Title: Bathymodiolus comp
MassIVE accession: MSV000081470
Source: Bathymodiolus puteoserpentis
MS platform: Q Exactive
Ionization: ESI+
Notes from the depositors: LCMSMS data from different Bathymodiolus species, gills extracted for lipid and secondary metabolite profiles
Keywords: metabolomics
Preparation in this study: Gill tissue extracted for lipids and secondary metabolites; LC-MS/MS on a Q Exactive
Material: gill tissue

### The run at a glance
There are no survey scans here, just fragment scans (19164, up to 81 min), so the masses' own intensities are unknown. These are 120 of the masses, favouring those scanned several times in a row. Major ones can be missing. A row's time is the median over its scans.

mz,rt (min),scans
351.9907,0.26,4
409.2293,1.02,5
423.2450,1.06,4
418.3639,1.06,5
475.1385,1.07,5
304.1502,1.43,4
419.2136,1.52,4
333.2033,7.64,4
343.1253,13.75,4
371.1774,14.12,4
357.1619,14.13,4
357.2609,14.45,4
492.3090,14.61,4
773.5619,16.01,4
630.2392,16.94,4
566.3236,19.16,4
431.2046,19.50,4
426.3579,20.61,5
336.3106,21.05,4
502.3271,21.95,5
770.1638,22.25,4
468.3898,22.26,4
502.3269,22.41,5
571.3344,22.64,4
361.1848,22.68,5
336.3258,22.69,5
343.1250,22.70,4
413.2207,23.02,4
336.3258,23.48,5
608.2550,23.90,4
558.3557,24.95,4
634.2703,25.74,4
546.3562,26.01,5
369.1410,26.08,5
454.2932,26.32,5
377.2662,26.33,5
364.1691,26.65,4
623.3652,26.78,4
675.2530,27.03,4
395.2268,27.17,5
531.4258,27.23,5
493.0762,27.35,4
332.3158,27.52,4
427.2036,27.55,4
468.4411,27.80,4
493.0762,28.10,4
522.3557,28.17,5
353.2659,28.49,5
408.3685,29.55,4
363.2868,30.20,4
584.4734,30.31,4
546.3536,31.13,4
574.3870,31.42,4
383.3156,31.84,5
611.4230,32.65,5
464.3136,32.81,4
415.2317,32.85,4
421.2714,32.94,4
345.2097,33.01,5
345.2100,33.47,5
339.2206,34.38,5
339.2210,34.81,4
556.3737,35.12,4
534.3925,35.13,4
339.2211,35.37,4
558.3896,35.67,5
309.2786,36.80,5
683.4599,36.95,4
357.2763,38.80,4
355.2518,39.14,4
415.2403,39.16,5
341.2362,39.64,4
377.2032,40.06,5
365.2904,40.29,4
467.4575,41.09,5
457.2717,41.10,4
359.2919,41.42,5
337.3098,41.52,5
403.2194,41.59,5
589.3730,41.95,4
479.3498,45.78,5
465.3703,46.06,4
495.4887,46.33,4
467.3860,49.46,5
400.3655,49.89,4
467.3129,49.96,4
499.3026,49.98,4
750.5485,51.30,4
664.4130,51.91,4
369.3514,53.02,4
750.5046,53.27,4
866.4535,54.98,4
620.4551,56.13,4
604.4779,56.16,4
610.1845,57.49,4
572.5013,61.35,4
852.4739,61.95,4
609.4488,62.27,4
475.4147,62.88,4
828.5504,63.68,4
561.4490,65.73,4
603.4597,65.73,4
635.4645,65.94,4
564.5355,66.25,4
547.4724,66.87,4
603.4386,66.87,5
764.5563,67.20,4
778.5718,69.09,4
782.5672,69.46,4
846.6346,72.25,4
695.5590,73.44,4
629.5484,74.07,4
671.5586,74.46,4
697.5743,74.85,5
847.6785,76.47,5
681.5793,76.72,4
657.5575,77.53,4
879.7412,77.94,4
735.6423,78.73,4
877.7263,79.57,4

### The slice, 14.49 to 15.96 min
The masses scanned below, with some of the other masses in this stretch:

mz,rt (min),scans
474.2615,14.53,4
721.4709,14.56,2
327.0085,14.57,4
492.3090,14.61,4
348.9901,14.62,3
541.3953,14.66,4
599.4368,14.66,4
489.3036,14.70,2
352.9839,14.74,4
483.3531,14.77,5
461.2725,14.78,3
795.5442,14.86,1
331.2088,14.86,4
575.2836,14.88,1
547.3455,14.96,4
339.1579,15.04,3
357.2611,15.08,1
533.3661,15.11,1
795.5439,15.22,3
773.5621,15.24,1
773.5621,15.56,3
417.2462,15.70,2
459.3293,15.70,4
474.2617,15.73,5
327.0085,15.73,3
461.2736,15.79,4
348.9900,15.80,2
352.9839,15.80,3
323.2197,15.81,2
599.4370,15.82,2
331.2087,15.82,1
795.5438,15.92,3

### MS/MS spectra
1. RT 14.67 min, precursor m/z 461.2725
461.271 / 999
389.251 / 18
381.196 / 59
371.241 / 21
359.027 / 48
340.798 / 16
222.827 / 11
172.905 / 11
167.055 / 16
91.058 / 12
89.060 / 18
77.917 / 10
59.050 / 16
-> Tentative composition C21H42NaO9+. The call may need more than this one scan.

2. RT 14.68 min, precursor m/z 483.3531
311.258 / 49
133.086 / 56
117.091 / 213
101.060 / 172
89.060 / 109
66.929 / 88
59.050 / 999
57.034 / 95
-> Tentatively PPG (8), CC(O)COC(C)COC(C)COC(C)COC(C)COC(C)COC(C)COC(C)CO (C24H50O9, [M+H]+). Class: Organooxygen compounds.
Peak assignments:
  133.086 C6H13O3+
  117.091 C6H13O2+
  101.060 C5H9O2+
  89.060 C4H9O2+
  59.050 C3H7O+
  57.034 C3H5O+
Candidates for C24H50O9 [M+H]+, with the chance of each:
  PPG (8), CC(O)COC(C)COC(C)COC(C)COC(C)COC(C)COC(C)COC(C)CO 57%
  none of these 43%

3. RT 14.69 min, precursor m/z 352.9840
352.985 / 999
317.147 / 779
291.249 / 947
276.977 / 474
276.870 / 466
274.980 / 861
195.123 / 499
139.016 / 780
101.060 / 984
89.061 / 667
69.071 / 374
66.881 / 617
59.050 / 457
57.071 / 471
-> Fragments with one fitting formula: 101.060 C5H9O2+, 89.061 C4H9O2+, 69.071 C5H9+, 59.050 C3H7O+, 57.071 C4H9+.

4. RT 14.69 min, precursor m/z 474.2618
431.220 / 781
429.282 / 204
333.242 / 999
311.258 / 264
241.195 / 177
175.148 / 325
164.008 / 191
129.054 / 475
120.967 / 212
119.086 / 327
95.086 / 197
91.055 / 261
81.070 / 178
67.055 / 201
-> Tentative composition C23H41NO7P+.
Peak assignments:
  431.220 C21H36O7P+
  333.242 C21H33O3+
  175.148 C13H19+
  129.054 C6H9O3+
  119.086 C9H11+
  95.086 C7H11+
  91.055 C7H7+
  81.070 C6H9+
  67.055 C5H7+

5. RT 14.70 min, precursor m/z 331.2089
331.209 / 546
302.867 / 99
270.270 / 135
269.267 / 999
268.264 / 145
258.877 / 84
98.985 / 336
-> Composition C15H32NaO6+; not identified further. Another ion of the same compound would help confirm this. Much of the strong signal is not assigned to this ion.

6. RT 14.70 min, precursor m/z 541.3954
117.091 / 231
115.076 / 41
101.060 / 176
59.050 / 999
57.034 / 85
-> [M+H]+ of C27H56O10, probably PPG (9), CC(O)COC(C)COC(C)COC(C)COC(C)COC(C)COC(C)COC(C)COC(C)CO.
Peak assignments:
  117.091 C6H13O2+
  115.076 C6H11O2+
  101.060 C5H9O2+
  59.050 C3H7O+
  57.034 C3H5O+
Candidates for C27H56O10 [M+H]+, with the chance of each:
  PPG (9), CC(O)COC(C)COC(C)COC(C)COC(C)COC(C)COC(C)COC(C)COC(C)CO 71%
  none of these 29%

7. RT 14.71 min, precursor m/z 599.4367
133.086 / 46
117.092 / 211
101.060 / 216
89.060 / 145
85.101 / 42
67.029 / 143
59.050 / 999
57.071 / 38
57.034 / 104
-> Tentatively CC(O)COC(C)COC(C)COC(C)COC(C)COCC(C)OCC(C)OCC(C)OCC(C)OCC(C)O or a related isomer (C30H62O11, [M+H]+).
Peak assignments:
  133.086 C6H13O3+
  117.092 C6H13O2+
  101.060 C5H9O2+
  89.060 C4H9O2+
  85.101 C6H13+
  59.050 C3H7O+
  57.034 C3H5O+

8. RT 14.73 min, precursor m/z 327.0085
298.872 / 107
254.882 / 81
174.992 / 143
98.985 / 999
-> Tentative composition C9H19Cl3O4P+.

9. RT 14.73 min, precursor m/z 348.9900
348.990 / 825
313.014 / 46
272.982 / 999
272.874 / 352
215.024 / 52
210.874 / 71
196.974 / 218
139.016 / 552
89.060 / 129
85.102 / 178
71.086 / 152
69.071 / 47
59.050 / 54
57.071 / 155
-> Composition C9H18Cl3NaO4P+; not identified further.

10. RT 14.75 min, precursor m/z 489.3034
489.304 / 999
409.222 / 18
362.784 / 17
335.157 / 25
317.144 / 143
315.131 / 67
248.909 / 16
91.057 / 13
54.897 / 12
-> Composition C23H46NaO9+; not identified further. Another ion of the same compound would help confirm this.

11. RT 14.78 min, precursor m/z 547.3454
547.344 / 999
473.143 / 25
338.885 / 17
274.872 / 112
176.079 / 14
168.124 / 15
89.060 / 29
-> Composition C26H52NaO10+; not identified further. Another ion of the same compound would help confirm this.

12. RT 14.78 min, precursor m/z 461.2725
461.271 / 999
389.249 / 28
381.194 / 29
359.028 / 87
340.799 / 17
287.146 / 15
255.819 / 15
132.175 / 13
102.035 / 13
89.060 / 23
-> Reads as siloxane background ion. A better scan would help confirm this.

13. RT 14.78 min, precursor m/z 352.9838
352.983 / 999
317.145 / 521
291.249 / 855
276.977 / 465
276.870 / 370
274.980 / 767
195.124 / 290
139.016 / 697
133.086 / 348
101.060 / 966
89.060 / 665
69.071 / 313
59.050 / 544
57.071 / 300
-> Fragments with one fitting formula: 133.086 C6H13O3+, 101.060 C5H9O2+, 89.060 C4H9O2+, 69.071 C5H9+, 59.050 C3H7O+, 57.071 C4H9+.

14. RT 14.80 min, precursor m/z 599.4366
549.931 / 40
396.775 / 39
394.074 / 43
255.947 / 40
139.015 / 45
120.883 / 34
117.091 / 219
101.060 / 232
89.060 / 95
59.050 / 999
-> Tentatively CC(O)COC(C)COC(C)COC(C)COC(C)COCC(C)OCC(C)OCC(C)OCC(C)OCC(C)O or a related isomer (C30H62O11, [M+H]+).
Peak assignments:
  117.091 C6H13O2+
  101.060 C5H9O2+
  89.060 C4H9O2+
  59.050 C3H7O+

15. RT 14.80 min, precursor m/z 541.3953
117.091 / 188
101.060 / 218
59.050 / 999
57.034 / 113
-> [M+H]+ of C27H56O10, probably PPG (9), CC(O)COC(C)COC(C)COC(C)COC(C)COC(C)COC(C)COC(C)COC(C)CO.
Peak assignments:
  117.091 C6H13O2+
  101.060 C5H9O2+
  59.050 C3H7O+
  57.034 C3H5O+
Candidates for C27H56O10 [M+H]+, with the chance of each:
  PPG (9), CC(O)COC(C)COC(C)COC(C)COC(C)COC(C)COC(C)COC(C)COC(C)CO 71%
  none of these 29%

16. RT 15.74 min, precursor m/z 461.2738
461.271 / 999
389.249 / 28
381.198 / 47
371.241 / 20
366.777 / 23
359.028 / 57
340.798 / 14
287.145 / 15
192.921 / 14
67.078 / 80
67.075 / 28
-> Reads as siloxane background ion. A better scan would help confirm this.

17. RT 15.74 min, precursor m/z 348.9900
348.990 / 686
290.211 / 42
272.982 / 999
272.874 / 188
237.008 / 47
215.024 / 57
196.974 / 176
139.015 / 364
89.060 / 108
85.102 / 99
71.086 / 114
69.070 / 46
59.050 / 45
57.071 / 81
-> [M+Na]+ of C9H18Cl3O4P; probably Tris(1-chloro-2-propyl)phosphate, CC(CCl)OP(=O)(OC(C)CCl)OC(C)CCl or a near isomer.
Peak assignments:
  348.990 precursor
  272.982 C6H13Cl2NaO4P+
  85.102 C6H13+
  71.086 C5H11+
  69.070 C5H9+
  59.050 C3H7O+
  57.071 C4H9+
Candidates for C9H18Cl3O4P [M+Na]+, with the chance of each:
  Tris(1-chloro-2-propyl)phosphate, CC(CCl)OP(=O)(OC(C)CCl)OC(C)CCl 47%
  Tris(3-chloropropyl) phosphate, O=P(OCCCCl)(OCCCCl)OCCCCl 9%
  Tris(2-chloropropyl) phosphate, CC(Cl)COP(=O)(OCC(C)Cl)OCC(C)Cl 6%
  bis(1-chloropropan-2-yl) 2-chloropropyl phosphate, CC(Cl)COP(=O)(OC(C)CCl)OC(C)CCl 5%
  none of these 33%

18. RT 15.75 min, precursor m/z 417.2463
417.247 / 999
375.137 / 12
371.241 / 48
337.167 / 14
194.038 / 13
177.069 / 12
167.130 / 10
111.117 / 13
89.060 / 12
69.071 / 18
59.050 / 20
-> Mass differences fit CH2O2 to 371.241. Fragments with one fitting formula: 111.117 C8H15+, 89.060 C4H9O2+, 69.071 C5H9+, 59.050 C3H7O+.

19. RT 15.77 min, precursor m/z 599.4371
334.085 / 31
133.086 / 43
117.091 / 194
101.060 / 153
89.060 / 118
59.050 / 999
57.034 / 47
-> Tentatively CC(O)COC(C)COC(C)COC(C)COC(C)COCC(C)OCC(C)OCC(C)OCC(C)OCC(C)O or a related isomer (C30H62O11, [M+H]+).
Peak assignments:
  133.086 C6H13O3+
  117.091 C6H13O2+
  101.060 C5H9O2+
  89.060 C4H9O2+
  59.050 C3H7O+
  57.034 C3H5O+

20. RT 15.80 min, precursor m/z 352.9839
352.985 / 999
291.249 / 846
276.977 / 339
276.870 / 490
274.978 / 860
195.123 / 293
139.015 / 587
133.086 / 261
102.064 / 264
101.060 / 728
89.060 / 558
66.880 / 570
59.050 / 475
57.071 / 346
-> Fragments with one fitting formula: 133.086 C6H13O3+, 101.060 C5H9O2+, 89.060 C4H9O2+, 59.050 C3H7O+.

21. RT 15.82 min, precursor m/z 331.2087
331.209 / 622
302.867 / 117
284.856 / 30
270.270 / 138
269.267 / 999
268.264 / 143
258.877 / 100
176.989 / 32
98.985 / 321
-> Composition C15H32NaO6+; not identified further. Another ion of the same compound would help confirm this. Much of the strong signal is not assigned to this ion.

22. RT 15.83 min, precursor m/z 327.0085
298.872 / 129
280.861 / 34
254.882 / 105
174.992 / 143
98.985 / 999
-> Tentative composition C9H19Cl3O4P+.

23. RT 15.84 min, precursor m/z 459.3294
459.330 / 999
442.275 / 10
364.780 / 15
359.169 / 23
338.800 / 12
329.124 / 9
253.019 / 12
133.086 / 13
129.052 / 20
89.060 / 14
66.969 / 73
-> Tentative composition C23H48NaO7+. A better scan would help confirm this.

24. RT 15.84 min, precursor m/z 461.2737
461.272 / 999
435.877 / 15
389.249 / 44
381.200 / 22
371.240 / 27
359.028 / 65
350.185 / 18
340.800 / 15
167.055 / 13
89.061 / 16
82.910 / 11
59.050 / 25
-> Reads as siloxane background ion. A better scan would help confirm this.

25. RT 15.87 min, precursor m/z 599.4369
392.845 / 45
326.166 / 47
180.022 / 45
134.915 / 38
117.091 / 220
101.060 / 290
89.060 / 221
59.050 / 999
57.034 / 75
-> Tentatively CC(O)COC(C)COC(C)COC(C)COC(C)COCC(C)OCC(C)OCC(C)OCC(C)OCC(C)O or a related isomer (C30H62O11, [M+H]+).
Peak assignments:
  117.091 C6H13O2+
  101.060 C5H9O2+
  89.060 C4H9O2+
  59.050 C3H7O+
  57.034 C3H5O+

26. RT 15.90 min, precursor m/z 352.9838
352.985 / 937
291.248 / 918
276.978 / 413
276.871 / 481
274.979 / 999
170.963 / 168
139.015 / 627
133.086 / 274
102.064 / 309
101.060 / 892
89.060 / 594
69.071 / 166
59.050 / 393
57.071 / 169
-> Fragments with one fitting formula: 101.060 C5H9O2+, 89.060 C4H9O2+, 69.071 C5H9+, 59.050 C3H7O+.

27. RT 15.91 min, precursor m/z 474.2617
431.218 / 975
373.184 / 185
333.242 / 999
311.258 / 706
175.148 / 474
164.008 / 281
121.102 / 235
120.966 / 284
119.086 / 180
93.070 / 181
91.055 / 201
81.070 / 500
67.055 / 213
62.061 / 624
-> Probably LPE 18:4, C23H40NO7P, as [M+H]+. A better scan would help confirm this.
Peak assignments:
  333.242 C21H33O3+
  311.258 C19H35O3+
  175.148 C13H19+
  121.102 C9H13+
  119.086 C9H11+
  93.070 C7H9+
  91.055 C7H7+
  81.070 C6H9+
  67.055 C5H7+
  62.061 C2H8NO+

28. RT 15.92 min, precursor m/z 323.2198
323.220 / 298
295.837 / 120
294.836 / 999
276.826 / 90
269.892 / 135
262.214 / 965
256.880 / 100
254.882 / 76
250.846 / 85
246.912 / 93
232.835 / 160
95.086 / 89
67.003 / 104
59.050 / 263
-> Fragments with one fitting formula: 95.086 C7H11+.

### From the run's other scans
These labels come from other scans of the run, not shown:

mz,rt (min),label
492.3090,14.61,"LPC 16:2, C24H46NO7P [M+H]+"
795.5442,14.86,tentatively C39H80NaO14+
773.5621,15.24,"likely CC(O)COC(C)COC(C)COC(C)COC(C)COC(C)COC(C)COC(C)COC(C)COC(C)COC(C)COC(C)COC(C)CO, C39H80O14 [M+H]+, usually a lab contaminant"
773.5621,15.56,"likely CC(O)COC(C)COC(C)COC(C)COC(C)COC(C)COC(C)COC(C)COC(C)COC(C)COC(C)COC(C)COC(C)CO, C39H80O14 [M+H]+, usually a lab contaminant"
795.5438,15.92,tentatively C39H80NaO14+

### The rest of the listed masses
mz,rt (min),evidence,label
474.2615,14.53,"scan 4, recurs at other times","tentatively C23H41NO7P+ (perhaps background, or a peak's tail)"
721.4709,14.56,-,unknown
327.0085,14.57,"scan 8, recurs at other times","tentatively C9H19Cl3O4P+ (perhaps background, or a peak's tail)"
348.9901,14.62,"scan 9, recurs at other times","probably C9H18Cl3NaO4P+ (perhaps background, or a peak's tail)"
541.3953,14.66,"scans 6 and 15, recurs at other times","likely PPG (9), C27H56O10 [M+H]+, usually a lab contaminant (perhaps background, or a peak's tail)"
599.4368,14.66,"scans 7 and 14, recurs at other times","tentatively CC(O)COC(C)COC(C)COC(C)COC(C)COCC(C)OCC(C)OCC(C)OCC(C)OCC(C)O or an isomer, C30H62O11 [M+H]+, usually a lab contaminant (perhaps background, or a peak's tail)"
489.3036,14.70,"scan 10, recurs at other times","probably C23H46NaO9+ (perhaps background, or a peak's tail)"
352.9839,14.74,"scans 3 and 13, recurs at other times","unknown (perhaps background, or a peak's tail)"
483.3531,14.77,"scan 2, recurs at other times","tentatively PPG (8), C24H50O9 [M+H]+, usually a lab contaminant (perhaps background, or a peak's tail)"
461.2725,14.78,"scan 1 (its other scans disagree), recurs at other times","tentatively C21H42NaO9+ (perhaps background, or a peak's tail)"
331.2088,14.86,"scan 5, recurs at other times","probably C15H32NaO6+ (the spectrum may be mixed) (perhaps background, or a peak's tail)"
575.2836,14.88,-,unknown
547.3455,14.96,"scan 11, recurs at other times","probably C26H52NaO10+ (perhaps background, or a peak's tail)"
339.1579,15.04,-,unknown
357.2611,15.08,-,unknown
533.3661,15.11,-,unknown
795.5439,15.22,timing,"probably [M+Na]+ of the molecule that gives 773.5621 (C39H80O14), usually a lab contaminant"
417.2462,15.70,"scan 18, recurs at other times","unknown (perhaps background, or a peak's tail)"
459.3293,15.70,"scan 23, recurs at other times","tentatively C23H48NaO7+ (perhaps background, or a peak's tail)"
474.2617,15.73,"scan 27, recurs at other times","likely LPE 18:4, C23H40NO7P [M+H]+ (perhaps background, or a peak's tail)"
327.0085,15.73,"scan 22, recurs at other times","tentatively C9H19Cl3O4P+ (perhaps background, or a peak's tail)"
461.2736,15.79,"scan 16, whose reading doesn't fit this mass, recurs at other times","unknown (perhaps background, or a peak's tail)"
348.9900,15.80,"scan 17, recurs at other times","likely Tris(1-chloro-2-propyl)phosphate or an isomer, C9H18Cl3O4P [M+Na]+, usually a lab contaminant (perhaps background, or a peak's tail)"
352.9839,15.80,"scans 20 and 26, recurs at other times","unknown (perhaps background, or a peak's tail)"
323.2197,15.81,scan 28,unknown
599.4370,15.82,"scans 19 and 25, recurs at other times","tentatively CC(O)COC(C)COC(C)COC(C)COC(C)COCC(C)OCC(C)OCC(C)OCC(C)OCC(C)O or an isomer, C30H62O11 [M+H]+, usually a lab contaminant (perhaps background, or a peak's tail)"
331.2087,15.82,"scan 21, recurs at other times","probably C15H32NaO6+ (the spectrum may be mixed) (perhaps background, or a peak's tail)"

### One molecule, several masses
- At 15.24 min, 2 masses probably come from one molecule, likely CC(O)COC(C)COC(C)COC(C)COC(C)COC(C)COC(C)COC(C)COC(C)COC(C)COC(C)COC(C)COC(C)CO (C39H80O14), usually a lab contaminant: 773.5621 [M+H]+ and 795.5439 [M+Na]+.